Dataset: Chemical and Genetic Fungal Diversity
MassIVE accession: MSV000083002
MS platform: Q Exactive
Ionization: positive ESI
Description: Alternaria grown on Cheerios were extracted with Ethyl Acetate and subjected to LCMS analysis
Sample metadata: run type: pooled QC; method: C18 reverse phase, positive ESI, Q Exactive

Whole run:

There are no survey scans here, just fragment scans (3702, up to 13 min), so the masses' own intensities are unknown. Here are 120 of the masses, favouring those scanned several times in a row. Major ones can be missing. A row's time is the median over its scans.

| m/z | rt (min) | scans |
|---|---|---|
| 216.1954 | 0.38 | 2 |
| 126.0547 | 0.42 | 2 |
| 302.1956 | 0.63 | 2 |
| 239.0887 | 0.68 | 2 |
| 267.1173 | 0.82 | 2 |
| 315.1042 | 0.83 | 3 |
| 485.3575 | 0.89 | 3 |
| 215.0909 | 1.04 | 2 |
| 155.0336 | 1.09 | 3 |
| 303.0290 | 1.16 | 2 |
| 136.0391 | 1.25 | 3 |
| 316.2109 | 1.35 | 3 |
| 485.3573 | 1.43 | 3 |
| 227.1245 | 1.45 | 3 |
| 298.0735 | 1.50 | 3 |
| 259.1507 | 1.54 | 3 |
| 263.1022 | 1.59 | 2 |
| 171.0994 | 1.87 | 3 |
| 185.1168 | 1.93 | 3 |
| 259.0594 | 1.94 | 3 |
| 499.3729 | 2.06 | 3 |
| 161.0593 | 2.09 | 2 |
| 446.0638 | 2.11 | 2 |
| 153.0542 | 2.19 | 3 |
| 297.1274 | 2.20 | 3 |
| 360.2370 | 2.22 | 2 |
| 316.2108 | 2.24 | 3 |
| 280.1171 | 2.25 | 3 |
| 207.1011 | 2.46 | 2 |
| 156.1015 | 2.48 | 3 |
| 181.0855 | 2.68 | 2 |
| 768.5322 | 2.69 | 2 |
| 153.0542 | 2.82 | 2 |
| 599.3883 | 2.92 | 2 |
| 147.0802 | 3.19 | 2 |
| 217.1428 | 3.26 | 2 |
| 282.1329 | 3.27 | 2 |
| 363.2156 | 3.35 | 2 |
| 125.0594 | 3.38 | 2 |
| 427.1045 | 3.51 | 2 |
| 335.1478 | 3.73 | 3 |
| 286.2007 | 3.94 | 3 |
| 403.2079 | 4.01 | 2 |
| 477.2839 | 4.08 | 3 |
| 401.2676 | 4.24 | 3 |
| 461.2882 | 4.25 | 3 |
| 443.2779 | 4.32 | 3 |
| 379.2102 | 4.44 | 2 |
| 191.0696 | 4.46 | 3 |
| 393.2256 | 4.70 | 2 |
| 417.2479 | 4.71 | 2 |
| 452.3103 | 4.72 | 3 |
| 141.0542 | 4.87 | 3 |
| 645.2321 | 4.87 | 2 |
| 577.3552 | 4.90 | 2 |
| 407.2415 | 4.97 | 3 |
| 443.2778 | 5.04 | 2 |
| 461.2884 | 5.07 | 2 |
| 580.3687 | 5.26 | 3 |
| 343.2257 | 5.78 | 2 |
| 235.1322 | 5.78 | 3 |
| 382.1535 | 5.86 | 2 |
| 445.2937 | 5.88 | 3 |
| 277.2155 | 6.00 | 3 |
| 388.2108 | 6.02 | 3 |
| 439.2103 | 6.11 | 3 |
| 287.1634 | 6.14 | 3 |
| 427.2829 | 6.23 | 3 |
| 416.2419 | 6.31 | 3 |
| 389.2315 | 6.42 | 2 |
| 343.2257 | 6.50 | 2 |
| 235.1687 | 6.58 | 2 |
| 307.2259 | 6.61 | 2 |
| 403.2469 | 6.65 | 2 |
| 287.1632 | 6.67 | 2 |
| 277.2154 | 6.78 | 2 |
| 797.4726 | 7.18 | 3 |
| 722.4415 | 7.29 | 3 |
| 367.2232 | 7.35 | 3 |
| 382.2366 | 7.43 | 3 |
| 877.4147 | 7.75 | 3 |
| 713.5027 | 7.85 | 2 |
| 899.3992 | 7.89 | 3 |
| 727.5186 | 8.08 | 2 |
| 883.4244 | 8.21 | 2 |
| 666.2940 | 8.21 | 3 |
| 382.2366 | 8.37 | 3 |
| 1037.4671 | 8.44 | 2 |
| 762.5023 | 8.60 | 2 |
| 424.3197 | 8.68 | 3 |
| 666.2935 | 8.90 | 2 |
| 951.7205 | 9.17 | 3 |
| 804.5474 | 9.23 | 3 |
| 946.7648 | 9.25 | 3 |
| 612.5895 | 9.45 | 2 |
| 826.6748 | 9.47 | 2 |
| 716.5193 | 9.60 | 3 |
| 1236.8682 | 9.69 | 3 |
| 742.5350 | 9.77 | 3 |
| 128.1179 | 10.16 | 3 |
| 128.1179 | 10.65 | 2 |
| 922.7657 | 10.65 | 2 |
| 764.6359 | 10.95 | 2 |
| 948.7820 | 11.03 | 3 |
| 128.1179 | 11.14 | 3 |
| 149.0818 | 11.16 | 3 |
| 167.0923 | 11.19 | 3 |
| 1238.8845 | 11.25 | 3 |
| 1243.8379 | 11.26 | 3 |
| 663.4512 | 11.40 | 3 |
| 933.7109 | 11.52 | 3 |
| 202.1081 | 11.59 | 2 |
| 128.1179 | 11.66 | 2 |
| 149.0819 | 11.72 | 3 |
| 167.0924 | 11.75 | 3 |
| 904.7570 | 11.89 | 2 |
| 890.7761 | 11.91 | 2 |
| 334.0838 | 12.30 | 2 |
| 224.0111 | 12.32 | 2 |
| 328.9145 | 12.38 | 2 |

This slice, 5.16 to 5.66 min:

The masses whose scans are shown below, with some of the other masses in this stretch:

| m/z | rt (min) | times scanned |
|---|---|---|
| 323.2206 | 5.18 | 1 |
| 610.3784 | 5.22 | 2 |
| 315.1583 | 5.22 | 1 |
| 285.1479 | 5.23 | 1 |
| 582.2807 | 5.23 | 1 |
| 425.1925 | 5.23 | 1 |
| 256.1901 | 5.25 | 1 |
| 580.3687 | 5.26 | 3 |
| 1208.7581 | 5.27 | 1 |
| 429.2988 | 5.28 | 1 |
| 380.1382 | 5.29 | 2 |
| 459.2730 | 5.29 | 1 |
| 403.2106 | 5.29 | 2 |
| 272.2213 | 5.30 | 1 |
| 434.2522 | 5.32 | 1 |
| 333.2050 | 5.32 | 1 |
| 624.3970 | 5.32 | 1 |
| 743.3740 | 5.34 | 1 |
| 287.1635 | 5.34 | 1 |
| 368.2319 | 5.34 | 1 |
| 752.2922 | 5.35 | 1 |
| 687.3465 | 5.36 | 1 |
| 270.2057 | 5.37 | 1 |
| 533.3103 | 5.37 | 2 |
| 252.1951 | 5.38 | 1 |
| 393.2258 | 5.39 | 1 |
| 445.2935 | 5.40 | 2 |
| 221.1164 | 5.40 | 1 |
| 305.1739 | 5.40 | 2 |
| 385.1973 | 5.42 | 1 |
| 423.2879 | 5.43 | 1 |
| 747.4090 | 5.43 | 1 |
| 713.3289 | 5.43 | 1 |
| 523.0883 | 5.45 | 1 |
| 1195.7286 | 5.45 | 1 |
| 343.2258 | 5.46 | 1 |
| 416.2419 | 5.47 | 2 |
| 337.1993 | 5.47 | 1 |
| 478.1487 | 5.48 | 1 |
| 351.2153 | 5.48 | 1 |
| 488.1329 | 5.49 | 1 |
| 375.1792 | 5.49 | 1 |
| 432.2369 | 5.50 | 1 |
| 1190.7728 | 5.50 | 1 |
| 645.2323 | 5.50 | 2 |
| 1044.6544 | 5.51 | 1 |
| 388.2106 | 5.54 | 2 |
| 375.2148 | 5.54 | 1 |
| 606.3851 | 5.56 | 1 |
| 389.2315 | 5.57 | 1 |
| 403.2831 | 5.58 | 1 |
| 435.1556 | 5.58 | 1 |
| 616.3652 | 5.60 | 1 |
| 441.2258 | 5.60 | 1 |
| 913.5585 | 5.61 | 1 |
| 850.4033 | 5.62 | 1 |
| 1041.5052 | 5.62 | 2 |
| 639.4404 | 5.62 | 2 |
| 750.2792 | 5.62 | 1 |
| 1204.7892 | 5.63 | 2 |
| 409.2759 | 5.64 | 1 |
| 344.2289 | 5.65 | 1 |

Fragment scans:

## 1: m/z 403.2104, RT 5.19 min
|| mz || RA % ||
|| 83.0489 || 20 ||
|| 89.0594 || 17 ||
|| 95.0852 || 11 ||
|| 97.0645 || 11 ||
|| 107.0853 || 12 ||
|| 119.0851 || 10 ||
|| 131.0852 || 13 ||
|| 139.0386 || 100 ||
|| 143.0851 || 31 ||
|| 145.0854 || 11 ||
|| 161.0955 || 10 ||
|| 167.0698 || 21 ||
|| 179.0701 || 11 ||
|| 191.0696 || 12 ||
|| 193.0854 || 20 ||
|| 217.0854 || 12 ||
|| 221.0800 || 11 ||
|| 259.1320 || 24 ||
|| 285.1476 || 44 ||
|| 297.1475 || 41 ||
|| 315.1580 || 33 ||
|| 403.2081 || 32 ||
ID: [M+H]+, C23H30O6, COc1cc(=O)oc(C=CC=CC=CC(C)=CC2(C)OC(C)C(C)(O)C2O)c1C, Citreoviridin [level 2] Ambiguous: Citreoviridin 1b (COc1cc(C=CC=CC=CC(C)=CC2(C)OC(C)C(C)(O)C2O)oc(=O)c1C) fits too.
Peaks:
- 403.2081: precursor
- 315.1580: C19H23O4+
- 297.1475: C19H21O3+
- 285.1476: C18H21O3+
- 259.1320: C16H19O3+
- 221.0800: C12H13O4+
- 217.0854: C13H13O3+
- 193.0854: C11H13O3+
- 191.0696: C11H11O3+
- 179.0701: C10H11O3+
- 167.0698: C9H11O3+
- 161.0955: C11H13O+
- 145.0854: C7H13O3+
- 143.0851: C11H11+
- 139.0386: C7H7O3+
- 131.0852: C10H11+
- 119.0851: C9H11+
- 107.0853: C8H11+
- 97.0645: C6H9O+
- 95.0852: C7H11+
- 83.0489: C5H7O+

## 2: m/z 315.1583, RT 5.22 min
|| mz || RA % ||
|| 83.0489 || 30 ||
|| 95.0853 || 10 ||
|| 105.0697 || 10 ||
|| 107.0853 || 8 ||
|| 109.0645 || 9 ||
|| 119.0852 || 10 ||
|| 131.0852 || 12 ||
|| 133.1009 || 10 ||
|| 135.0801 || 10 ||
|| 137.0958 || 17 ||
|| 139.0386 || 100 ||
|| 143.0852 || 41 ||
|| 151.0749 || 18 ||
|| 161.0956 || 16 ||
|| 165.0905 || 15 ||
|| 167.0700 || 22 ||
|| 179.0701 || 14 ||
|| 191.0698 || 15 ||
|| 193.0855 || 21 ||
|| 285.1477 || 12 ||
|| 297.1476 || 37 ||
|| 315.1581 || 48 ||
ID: Ion formula C19H23O4+; adduct and structure open. Estimated probability 0.99.
Peaks:
- 315.1581: precursor
- 297.1476: C19H21O3+
- 285.1477: C18H21O3+
- 193.0855: C11H13O3+
- 191.0698: C11H11O3+
- 179.0701: C10H11O3+
- 167.0700: C9H11O3+
- 165.0905: C10H13O2+
- 161.0956: C11H13O+
- 151.0749: C9H11O2+
- 143.0852: C11H11+
- 139.0386: C7H7O3+
- 137.0958: C9H13O+
- 135.0801: C9H11O+
- 133.1009: C10H13+
- 131.0852: C10H11+
- 119.0852: C9H11+
- 109.0645: C7H9O+
- 107.0853: C8H11+
- 105.0697: C8H9+
- 95.0853: C7H11+
- 83.0489: C5H7O+

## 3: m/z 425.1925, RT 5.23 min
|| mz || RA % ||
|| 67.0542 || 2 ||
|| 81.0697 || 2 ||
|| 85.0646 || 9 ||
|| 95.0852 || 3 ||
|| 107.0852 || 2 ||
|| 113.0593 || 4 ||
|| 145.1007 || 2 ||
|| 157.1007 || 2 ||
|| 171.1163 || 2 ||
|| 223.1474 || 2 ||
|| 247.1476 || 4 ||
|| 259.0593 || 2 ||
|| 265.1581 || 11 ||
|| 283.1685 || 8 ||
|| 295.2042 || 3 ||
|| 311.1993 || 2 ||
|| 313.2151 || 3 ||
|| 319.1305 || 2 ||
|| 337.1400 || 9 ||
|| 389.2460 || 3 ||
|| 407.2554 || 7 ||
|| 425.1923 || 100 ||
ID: Appears at about the same time as scan 1, and the two masses fit one molecule, C23H30O6, as [M+H]+ there and [M+Na]+ here. That would make the ion C23H30NaO6+.
Structure candidates for C23H30O6 [M+Na]+, most likely first:
- Citreoviridin, COc1cc(=O)oc(C=CC=CC=CC(C)=CC2(C)OC(C)C(C)(O)C2O)c1C, p=17%
- none of these, p=83%
Peaks:
- 425.1923: precursor
- 337.1400: C19H22NaO4+
- 319.1305: C19H20NaO3+
- 313.2151: C21H29O2+
- 311.1993: C21H27O2+
- 295.2042: C21H27O+
- 283.1685: C19H23O2+
- 265.1581: C19H21O+
- 259.0593: C14H11O5+
- 247.1476: C19H19+
- 223.1474: C17H19+
- 171.1163: C13H15+
- 157.1007: C12H13+
- 145.1007: C11H13+
- 113.0593: C6H9O2+
- 107.0852: C8H11+
- 95.0852: C7H11+
- 85.0646: C5H9O+
- 81.0697: C6H9+
- 67.0542: C5H7+

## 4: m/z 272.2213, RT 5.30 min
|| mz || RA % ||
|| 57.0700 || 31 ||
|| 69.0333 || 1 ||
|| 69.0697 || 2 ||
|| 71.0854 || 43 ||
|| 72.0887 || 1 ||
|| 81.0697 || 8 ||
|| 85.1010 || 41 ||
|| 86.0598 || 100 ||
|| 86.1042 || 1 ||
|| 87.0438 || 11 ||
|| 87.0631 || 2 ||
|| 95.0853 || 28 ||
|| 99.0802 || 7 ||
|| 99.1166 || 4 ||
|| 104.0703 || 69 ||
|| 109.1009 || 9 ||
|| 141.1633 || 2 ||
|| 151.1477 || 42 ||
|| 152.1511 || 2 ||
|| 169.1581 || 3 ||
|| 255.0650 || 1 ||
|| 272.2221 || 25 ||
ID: Likely formula C15H29NO3 ([M+H]+, ion C15H30NO3+). Estimated probability 0.94.
Peaks:
- 272.2221: precursor
- 151.1477: C11H19+
- 109.1009: C8H13+
- 104.0703: C4H10NO2+
- 99.0802: C6H11O+
- 95.0853: C7H11+
- 87.0438: C4H7O2+
- 86.0598: C4H8NO+
- 85.1010: C6H13+
- 81.0697: C6H9+
- 71.0854: C5H11+
- 57.0700: C4H9+

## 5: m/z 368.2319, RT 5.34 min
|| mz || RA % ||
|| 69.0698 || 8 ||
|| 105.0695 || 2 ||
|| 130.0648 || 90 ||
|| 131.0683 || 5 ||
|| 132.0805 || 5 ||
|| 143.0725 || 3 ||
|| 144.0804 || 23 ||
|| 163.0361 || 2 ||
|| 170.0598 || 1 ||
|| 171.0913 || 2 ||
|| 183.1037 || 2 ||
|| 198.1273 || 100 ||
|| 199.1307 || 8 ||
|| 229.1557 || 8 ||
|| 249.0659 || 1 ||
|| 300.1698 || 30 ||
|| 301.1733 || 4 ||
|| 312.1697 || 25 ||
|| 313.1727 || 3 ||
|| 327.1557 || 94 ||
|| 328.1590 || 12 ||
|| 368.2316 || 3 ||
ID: Likely formula C22H29N3O2 ([M+H]+, ion C22H30N3O2+). Estimated probability 0.99.
Structure candidates for C22H29N3O2 [M+H]+, most likely first:
- Brevicompanine B, C=CC(C)(C)C12CC3C(=O)NC(CC(C)C)C(=O)N3C1Nc1ccccc12, p=17%
- CC(C)=CCC12CC3C(=O)NC(CC(C)C)C(=O)N3C1Nc1ccccc12, p=13%
- CC(C)=CCc1[nH]c2ccccc2c1CC1NC(=O)C(CC(C)C)NC1=O, p=6%
- CC(C)=CCn1cc(CC2NC(=O)C(CC(C)C)NC2=O)c2ccccc21 (in silico), p=3%
- none of these, p=61%
Peaks:
- 368.2316: precursor
- 312.1697: C18H22N3O2+
- 300.1698: C17H22N3O2+
- 198.1273: C14H16N+
- 144.0804: C10H10N+
- 132.0805: C9H10N+
- 130.0648: C9H8N+
- 69.0698: C5H9+

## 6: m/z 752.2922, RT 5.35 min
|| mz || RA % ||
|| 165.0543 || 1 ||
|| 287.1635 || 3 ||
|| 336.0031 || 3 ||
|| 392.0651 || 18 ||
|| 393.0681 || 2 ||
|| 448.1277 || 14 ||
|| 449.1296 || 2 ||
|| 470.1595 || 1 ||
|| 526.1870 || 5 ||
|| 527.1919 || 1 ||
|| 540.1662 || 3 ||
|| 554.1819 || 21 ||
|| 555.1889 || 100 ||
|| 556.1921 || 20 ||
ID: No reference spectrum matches. Formula candidates: C30H51NNaO19+, score 0.22.

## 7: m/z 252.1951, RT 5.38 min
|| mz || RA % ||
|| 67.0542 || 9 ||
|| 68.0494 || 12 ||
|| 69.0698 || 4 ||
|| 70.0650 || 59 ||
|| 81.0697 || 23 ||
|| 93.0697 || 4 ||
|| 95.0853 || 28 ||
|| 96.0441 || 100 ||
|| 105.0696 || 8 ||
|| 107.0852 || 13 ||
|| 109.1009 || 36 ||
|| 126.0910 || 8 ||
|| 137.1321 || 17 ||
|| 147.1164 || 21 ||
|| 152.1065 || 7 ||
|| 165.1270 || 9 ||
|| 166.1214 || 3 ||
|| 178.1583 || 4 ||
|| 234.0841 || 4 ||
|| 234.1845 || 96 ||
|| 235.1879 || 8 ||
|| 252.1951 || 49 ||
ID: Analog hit: *N1C=CCC1 with * = one 11:1;O3 acyl chain | [M+H-H2O]+ | delta -13.9793 | +H2 -O. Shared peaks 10, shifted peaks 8. Ion formula C15H26NO2+. The scaffold is a hypothesis.
Peaks:
- 252.1951: precursor
- 234.1845: C15H24NO+
- 166.1214: C10H16NO+
- 165.1270: C11H17O+
- 137.1321: C10H17+
- 126.0910: C7H12NO+
- 109.1009: C8H13+
- 105.0696: C8H9+
- 96.0441: C5H6NO+
- 95.0853: C7H11+
- 93.0697: C7H9+
- 81.0697: C6H9+
- 70.0650: C4H8N+
- 69.0698: C5H9+
- 68.0494: C4H6N+
- 67.0542: C5H7+

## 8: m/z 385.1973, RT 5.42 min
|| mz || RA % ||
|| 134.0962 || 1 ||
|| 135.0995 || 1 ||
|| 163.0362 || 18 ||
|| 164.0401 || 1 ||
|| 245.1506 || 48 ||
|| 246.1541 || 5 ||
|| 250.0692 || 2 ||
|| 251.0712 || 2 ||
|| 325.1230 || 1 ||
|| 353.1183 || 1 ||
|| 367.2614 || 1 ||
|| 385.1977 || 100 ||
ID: Likely formula C21H30O5 ([M+Na]+, ion C21H30NaO5+). Estimated probability 0.72.
Structure candidates for C21H30O5 [M+Na]+, most likely first:
- Talarolutin A, CC1CC(=O)C2=C(O1)OC1(C)CCC3C(C)(C)C(O)CC(=O)C3(C)C1C2, p=6%
- CC1CC(=O)C2=C(O1)OC1(C)CCC3(O)C(C)(C)CCC(=O)C3(C)C1C2, p=4%
- none of these, p=90%
Peaks:
- 385.1977: precursor
- 245.1506: C14H22NaO2+
- 163.0362: C7H8NaO3+

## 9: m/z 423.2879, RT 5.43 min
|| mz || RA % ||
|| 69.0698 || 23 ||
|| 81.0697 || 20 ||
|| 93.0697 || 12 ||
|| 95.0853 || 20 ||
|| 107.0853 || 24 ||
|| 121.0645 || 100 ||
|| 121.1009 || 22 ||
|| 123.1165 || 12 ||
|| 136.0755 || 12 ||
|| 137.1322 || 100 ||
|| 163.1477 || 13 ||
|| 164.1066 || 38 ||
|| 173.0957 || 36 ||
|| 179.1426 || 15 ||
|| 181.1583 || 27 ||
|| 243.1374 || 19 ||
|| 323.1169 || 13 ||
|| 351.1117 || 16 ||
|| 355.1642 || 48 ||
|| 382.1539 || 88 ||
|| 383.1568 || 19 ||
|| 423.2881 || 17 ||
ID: Best ion formula, uncertain: C28H39O3+. This scan alone may not settle the call. Estimated probability 0.76.
Peaks:
- 423.2881: precursor
- 243.1374: C16H19O2+
- 181.1583: C12H21O+
- 179.1426: C12H19O+
- 173.0957: C12H13O+
- 163.1477: C12H19+
- 137.1322: C10H17+
- 123.1165: C9H15+
- 121.1009: C9H13+
- 121.0645: C8H9O+
- 107.0853: C8H11+
- 95.0853: C7H11+
- 93.0697: C7H9+
- 81.0697: C6H9+
- 69.0698: C5H9+

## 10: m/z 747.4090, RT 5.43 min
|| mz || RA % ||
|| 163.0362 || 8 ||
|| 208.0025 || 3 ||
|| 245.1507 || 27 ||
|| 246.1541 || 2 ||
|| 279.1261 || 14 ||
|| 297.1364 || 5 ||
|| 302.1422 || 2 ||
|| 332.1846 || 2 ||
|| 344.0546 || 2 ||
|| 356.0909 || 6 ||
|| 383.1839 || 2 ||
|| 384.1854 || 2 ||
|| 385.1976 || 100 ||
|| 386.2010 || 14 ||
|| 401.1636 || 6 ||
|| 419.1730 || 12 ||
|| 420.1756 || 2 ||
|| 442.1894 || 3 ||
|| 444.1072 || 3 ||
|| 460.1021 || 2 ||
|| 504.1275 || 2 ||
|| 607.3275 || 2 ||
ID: Likely formula C21H30O5 ([2M+Na]+, ion C42H60NaO10+). Another ion of the same compound would help confirm this. Estimated probability 0.78.
Peaks:
- 385.1976: C21H30NaO5+
- 245.1507: C14H22NaO2+
- 163.0362: C7H8NaO3+

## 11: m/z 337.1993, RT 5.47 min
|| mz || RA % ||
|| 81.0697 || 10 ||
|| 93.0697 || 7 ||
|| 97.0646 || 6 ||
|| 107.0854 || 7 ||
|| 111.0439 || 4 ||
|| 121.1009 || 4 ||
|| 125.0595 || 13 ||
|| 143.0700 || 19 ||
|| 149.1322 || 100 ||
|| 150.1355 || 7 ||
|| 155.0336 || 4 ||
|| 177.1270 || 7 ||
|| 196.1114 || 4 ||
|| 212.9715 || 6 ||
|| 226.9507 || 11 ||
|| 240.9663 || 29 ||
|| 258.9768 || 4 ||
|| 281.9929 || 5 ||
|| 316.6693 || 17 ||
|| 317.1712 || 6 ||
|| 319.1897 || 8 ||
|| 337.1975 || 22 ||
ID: Likely formula C19H28O5 ([M+H]+, ion C19H29O5+). Estimated probability 0.77.
Peaks:
- 337.1975: precursor
- 319.1897: C19H27O4+
- 177.1270: C12H17O+
- 149.1322: C11H17+
- 143.0700: C7H11O3+
- 125.0595: C7H9O2+
- 107.0854: C8H11+
- 97.0646: C6H9O+
- 93.0697: C7H9+
- 81.0697: C6H9+

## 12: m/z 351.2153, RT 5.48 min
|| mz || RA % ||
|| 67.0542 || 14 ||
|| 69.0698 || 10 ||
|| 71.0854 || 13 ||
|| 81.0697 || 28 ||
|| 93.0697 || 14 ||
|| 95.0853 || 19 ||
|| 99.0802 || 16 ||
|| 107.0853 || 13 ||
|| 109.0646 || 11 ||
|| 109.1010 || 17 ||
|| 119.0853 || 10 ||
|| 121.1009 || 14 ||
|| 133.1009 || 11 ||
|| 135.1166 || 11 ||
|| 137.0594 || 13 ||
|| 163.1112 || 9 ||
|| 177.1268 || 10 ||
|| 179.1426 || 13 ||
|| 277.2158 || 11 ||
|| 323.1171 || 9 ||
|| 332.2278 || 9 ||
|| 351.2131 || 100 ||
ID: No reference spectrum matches. Formula candidates: C20H31O5+, score 0.83. If C20H31O5+: peaks explained: 277.2158 C18H29O2+, 179.1426 C12H19O+, 177.1268 C12H17O+, 163.1112 C11H15O+, 137.0594 C8H9O2+, 135.1166 C10H15+, 133.1009 C10H13+, 121.1009 C9H13+, 119.0853 C9H11+, 109.1010 C8H13+, 109.0646 C7H9O+, 107.0853 C8H11+, 99.0802 C6H11O+, 95.0853 C7H11+, 93.0697 C7H9+, 81.0697 C6H9+, 71.0854 C5H11+, 69.0698 C5H9+, 67.0542 C5H7+. Precursor loses C2H2O3 to 277.2158.

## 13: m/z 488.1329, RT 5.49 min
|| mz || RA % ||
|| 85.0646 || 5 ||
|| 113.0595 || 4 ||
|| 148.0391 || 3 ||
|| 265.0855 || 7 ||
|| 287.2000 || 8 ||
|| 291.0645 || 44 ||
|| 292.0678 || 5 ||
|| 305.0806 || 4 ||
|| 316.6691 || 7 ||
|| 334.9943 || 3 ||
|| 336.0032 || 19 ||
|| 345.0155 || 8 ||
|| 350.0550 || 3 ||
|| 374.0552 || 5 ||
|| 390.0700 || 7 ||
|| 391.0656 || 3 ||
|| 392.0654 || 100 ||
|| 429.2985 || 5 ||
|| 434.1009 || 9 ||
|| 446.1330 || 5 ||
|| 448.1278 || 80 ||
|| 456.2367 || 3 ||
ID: Best ion formula, uncertain: C27H22NO8+. Estimated probability 0.77.
Peaks:
- 434.1009: C27H16NO5+
- 291.0645: C18H11O4+
- 265.0855: C17H13O3+
- 85.0646: C5H9O+

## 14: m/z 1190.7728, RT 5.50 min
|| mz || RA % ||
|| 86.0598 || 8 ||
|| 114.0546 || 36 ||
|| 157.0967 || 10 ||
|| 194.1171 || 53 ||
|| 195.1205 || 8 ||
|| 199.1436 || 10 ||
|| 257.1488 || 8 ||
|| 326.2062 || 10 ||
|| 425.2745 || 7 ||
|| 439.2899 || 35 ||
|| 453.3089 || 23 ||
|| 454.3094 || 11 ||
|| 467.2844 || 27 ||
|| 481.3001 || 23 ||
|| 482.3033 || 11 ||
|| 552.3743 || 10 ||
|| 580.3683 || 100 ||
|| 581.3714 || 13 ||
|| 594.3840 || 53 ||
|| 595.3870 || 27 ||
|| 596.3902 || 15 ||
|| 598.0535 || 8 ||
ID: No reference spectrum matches. No confident formula. Small ions: 157.0967 C7H13N2O2+, 114.0546 C5H8NO2+, 86.0598 C4H8NO+.

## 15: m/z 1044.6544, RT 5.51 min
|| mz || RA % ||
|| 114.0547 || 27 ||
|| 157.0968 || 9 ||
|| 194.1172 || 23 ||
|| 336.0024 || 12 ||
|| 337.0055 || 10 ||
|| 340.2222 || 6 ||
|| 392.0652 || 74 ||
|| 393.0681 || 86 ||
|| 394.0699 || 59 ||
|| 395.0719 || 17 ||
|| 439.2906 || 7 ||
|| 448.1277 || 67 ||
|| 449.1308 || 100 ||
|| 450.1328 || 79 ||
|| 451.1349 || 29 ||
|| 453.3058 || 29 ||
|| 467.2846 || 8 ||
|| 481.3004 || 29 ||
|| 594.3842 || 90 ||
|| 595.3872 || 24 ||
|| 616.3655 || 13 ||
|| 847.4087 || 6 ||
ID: Best ion formula, uncertain: C52H91N7NaO13+. Estimated probability 0.59.
Peaks:
- 336.0024: C5H7N5NaO11+
- 194.1172: C11H16NO2+
- 157.0968: C7H13N2O2+
- 114.0547: C5H8NO2+

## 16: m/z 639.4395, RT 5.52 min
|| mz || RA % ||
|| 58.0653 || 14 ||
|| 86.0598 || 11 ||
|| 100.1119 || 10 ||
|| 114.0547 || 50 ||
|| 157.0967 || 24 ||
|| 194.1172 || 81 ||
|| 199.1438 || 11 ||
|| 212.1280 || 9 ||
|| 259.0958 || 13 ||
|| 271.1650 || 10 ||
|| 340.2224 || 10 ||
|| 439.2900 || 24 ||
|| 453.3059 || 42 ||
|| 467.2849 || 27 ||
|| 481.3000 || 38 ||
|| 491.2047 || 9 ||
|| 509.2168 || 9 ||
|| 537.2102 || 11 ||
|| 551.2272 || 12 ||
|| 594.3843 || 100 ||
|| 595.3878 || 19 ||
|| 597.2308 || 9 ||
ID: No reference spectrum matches. No confident formula. Small ions: 157.0967 C7H13N2O2+, 114.0547 C5H8NO2+, 100.1119 C6H14N+, 86.0598 C4H8NO+, 58.0653 C3H8N+.

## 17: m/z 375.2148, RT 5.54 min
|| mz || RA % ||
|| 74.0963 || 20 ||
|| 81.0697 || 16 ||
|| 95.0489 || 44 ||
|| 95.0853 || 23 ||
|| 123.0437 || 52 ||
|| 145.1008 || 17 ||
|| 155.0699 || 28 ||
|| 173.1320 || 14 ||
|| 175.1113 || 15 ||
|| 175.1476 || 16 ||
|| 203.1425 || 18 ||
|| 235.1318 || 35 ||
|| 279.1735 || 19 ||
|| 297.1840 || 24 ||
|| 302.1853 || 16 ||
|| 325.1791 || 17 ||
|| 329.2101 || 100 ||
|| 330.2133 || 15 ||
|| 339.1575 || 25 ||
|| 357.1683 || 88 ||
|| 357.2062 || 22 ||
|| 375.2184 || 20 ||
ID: Likely formula C22H30O5 ([M+H]+, ion C22H31O5+). Estimated probability 0.89.
Peaks:
- 375.2184: precursor
- 357.2062: C22H29O4+
- 329.2101: C21H29O3+
- 325.1791: C21H25O3+
- 297.1840: C20H25O2+
- 279.1735: C20H23O+
- 235.1318: C14H19O3+
- 203.1425: C14H19O+
- 175.1476: C13H19+
- 175.1113: C12H15O+
- 173.1320: C13H17+
- 155.0699: C8H11O3+
- 145.1008: C11H13+
- 123.0437: C7H7O2+
- 95.0853: C7H11+
- 95.0489: C6H7O+
- 81.0697: C6H9+

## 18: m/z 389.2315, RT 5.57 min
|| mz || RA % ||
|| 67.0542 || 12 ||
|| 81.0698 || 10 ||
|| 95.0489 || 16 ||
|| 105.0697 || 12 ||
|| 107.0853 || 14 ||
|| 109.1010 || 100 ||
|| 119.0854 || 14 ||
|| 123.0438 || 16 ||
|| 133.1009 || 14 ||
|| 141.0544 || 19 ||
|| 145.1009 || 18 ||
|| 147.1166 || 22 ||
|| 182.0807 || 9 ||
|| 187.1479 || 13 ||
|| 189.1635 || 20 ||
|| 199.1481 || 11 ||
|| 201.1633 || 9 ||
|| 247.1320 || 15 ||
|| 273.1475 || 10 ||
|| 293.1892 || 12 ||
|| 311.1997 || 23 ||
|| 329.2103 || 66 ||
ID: Likely formula C23H32O5 ([M+H]+, ion C23H33O5+). Estimated probability 0.82.
Peaks:
- 329.2103: C21H29O3+
- 311.1997: C21H27O2+
- 293.1892: C21H25O+
- 273.1475: C17H21O3+
- 247.1320: C15H19O3+
- 201.1633: C15H21+
- 199.1481: C15H19+
- 189.1635: C14H21+
- 187.1479: C14H19+
- 147.1166: C11H15+
- 145.1009: C11H13+
- 141.0544: C7H9O3+
- 133.1009: C10H13+
- 123.0438: C7H7O2+
- 119.0854: C9H11+
- 109.1010: C8H13+
- 107.0853: C8H11+
- 105.0697: C8H9+
- 95.0489: C6H7O+
- 81.0698: C6H9+
- 67.0542: C5H7+

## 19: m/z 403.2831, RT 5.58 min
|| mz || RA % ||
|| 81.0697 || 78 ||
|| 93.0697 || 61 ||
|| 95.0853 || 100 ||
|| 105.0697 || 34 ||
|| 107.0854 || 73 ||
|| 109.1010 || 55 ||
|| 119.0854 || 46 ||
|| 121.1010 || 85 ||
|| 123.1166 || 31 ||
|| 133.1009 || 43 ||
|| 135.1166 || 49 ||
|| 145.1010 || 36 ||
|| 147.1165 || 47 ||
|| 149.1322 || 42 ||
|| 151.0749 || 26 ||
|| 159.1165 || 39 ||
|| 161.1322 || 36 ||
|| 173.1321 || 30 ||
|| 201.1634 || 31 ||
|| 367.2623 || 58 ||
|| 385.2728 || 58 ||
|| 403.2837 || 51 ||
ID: [M+H]+ of C25H38O4; best candidate, uncertain: terpestacin, CC1=CCC2(C)C(=O)C(O)=C(C(C)CO)C2CC=C(C)C(O)CCC(C)=CCC1. Estimated probability 0.51.
Structure candidates for C25H38O4 [M+H]+, most likely first:
- terpestacin, CC1=CCC2(C)C(=O)C(O)=C(C(C)CO)C2CC=C(C)C(O)CCC(C)=CCC1, p=51%
- none of these, p=49%
Peaks:
- 403.2837: precursor
- 385.2728: C25H37O3+
- 367.2623: C25H35O2+
- 201.1634: C15H21+
- 173.1321: C13H17+
- 161.1322: C12H17+
- 159.1165: C12H15+
- 151.0749: C9H11O2+
- 149.1322: C11H17+
- 147.1165: C11H15+
- 145.1010: C11H13+
- 135.1166: C10H15+
- 133.1009: C10H13+
- 123.1166: C9H15+
- 121.1010: C9H13+
- 119.0854: C9H11+
- 109.1010: C8H13+
- 107.0854: C8H11+
- 105.0697: C8H9+
- 95.0853: C7H11+
- 93.0697: C7H9+
- 81.0697: C6H9+

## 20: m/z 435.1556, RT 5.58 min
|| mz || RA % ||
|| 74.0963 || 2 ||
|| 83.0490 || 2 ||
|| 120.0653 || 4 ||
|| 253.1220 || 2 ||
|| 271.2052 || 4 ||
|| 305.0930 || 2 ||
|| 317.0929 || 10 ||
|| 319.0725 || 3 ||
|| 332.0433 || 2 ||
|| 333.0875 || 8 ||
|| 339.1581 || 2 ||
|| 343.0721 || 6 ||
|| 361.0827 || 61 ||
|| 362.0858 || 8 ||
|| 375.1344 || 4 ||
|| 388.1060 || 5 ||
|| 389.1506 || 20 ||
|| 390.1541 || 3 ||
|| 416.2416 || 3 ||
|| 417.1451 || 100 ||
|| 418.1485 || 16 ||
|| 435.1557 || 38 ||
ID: Likely formula C23H27ClO6 ([M+H]+, ion C23H28ClO6+). Estimated probability 0.99.
Structure candidates for C23H27ClO6 [M+H]+, most likely first:
- chaetomugilin D, CCC(C)C=CC1=CC2=C(Cl)C(=O)C3(C)OC4(O)C(C)C(C)OC(=O)C4C3C2=CO1, p=8%
- CCC(C)C=CC1=CC2=C(Cl)C(=O)C3OC4(O)C(C)C(C)OC(=O)C4(C)C3C2=CO1, p=3%
- none of these, p=89%
Peaks:
- 435.1557: precursor
- 417.1451: C23H26ClO5+
- 389.1506: C22H26ClO4+
- 361.0827: C19H18ClO5+
- 333.0875: C18H18ClO4+
- 317.0929: C18H18ClO3+

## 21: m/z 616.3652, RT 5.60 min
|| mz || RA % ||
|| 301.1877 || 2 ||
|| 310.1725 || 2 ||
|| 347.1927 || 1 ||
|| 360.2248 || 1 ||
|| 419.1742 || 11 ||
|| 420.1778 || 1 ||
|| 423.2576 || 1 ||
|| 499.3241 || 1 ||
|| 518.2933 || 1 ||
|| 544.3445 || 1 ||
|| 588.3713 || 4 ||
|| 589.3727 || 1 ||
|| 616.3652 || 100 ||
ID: Likely formula C30H51N5O7 ([M+Na]+, ion C30H51N5NaO7+).

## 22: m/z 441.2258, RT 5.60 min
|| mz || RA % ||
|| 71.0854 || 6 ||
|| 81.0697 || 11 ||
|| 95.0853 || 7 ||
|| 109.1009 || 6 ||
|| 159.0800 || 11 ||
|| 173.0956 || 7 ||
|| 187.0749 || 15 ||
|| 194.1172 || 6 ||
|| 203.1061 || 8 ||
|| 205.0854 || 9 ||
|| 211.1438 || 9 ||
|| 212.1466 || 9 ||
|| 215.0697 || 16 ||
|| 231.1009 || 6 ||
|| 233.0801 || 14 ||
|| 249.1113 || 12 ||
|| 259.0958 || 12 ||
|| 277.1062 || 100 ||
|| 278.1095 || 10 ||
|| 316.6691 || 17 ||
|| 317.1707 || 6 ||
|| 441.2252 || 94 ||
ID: Likely formula C26H32O6 ([M+H]+, ion C26H33O6+). Estimated probability 0.73.
Peaks:
- 441.2252: precursor
- 277.1062: C15H17O5+
- 259.0958: C15H15O4+
- 249.1113: C14H17O4+
- 233.0801: C13H13O4+
- 231.1009: C14H15O3+
- 215.0697: C13H11O3+
- 205.0854: C12H13O3+
- 203.1061: C13H15O2+
- 187.0749: C12H11O2+
- 173.0956: C12H13O+
- 159.0800: C11H11O+
- 109.1009: C8H13+
- 95.0853: C7H11+
- 81.0697: C6H9+
- 71.0854: C5H11+

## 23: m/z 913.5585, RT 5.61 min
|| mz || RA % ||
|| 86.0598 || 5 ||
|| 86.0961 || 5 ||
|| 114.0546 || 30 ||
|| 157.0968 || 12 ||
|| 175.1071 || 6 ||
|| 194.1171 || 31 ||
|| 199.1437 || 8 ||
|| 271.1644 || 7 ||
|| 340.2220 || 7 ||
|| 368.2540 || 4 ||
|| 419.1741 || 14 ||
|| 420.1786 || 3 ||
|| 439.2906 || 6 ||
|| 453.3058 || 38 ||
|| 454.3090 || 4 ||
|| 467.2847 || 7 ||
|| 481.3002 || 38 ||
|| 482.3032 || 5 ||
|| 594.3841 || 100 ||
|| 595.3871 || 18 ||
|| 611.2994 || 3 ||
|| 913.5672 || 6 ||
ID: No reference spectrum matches. No confident formula. Small ions: 157.0968 C7H13N2O2+, 114.0546 C5H8NO2+, 86.0598 C4H8NO+.

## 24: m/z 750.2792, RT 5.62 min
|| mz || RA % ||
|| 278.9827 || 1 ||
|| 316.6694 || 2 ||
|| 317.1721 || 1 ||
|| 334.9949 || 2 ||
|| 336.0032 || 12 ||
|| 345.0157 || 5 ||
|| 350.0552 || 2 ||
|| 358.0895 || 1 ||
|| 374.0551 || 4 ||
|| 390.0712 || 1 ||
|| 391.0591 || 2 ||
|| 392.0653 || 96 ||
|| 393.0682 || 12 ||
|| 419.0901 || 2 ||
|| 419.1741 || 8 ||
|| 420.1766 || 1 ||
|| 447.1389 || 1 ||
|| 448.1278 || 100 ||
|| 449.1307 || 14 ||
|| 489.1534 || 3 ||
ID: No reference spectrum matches. Formula candidates: C32H48NO19+, score 0.81. Top candidate: [M+NH4]+ of C32H44O19. If C32H48NO19+: fragment formulas: 448.1278 C14H26NO15+, 419.1741 C15H31O13+, 392.0653 C10H18NO15+.

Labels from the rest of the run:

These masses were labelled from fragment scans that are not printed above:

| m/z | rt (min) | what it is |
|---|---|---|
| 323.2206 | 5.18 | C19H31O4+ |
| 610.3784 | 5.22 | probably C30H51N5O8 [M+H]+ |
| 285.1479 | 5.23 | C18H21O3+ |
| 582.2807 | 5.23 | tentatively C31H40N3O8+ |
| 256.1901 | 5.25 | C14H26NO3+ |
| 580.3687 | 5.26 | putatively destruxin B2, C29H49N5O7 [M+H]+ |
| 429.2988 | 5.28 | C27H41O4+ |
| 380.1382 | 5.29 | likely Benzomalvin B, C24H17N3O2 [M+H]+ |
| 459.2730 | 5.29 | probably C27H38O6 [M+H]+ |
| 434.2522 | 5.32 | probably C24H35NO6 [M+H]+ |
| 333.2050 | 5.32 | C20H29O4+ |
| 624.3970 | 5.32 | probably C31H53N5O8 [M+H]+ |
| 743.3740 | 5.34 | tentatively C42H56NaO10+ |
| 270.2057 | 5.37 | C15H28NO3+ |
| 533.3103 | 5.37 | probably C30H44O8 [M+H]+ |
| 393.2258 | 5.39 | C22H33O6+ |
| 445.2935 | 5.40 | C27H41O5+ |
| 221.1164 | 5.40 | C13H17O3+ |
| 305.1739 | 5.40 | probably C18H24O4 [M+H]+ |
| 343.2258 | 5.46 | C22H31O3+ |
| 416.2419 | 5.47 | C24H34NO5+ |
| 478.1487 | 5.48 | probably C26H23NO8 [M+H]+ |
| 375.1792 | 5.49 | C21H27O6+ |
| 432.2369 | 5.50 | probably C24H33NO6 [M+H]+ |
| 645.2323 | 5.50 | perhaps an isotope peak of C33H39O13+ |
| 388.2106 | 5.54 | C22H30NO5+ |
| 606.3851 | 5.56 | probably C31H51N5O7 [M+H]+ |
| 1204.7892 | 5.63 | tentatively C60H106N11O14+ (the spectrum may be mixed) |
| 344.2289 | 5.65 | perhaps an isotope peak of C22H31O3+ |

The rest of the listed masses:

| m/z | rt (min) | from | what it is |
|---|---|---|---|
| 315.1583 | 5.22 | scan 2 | C19H23O4+ |
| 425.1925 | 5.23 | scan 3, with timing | probably [M+Na]+ of the molecule that gives 403.2106 (putatively Citreoviridin or an isomer) |
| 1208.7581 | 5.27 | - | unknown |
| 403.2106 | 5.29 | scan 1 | putatively Citreoviridin or an isomer, C23H30O6 [M+H]+ |
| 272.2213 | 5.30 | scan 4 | probably C15H29NO3 [M+H]+ |
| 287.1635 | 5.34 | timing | probably [M+H-H2O]+ of the molecule that gives 305.1739 (C18H24O4) |
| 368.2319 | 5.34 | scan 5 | probably C22H29N3O2 [M+H]+ |
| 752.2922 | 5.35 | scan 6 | unknown |
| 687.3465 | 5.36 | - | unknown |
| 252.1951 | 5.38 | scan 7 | C15H26NO2+ |
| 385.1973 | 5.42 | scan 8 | probably C21H30O5 [M+Na]+ |
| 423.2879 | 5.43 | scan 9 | tentatively C28H39O3+ |
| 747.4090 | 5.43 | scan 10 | probably C21H30O5 [2M+Na]+ |
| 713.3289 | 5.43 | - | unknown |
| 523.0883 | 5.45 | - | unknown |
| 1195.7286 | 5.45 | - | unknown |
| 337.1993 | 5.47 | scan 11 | probably C19H28O5 [M+H]+ |
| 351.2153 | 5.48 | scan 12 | unknown |
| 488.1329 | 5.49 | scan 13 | tentatively C27H22NO8+ |
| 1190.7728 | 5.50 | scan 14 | unknown |
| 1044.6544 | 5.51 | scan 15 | tentatively C52H91N7NaO13+ |
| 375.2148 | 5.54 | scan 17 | probably C22H30O5 [M+H]+ |
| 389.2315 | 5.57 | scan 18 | probably C23H32O5 [M+H]+ |
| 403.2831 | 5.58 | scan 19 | tentatively terpestacin, C25H38O4 [M+H]+ |
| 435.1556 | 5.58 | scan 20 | probably C23H27ClO6 [M+H]+ |
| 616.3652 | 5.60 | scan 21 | probably C30H51N5O7 [M+Na]+ |
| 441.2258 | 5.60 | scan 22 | probably C26H32O6 [M+H]+ |
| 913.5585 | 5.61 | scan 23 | unknown |
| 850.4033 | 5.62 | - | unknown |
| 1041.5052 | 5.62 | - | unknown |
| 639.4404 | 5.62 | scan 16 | unknown |
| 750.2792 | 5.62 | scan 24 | unknown |
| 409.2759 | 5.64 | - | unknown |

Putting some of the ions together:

- At 5.29 min, 2 masses probably come from one molecule, putatively Citreoviridin or an isomer (C23H30O6): 403.2106 [M+H]+ and 425.1925 [M+Na]+.
- At 5.40 min, 2 masses probably come from one molecule, C18H24O4: 305.1739 [M+H]+ and 287.1635 [M+H-H2O]+.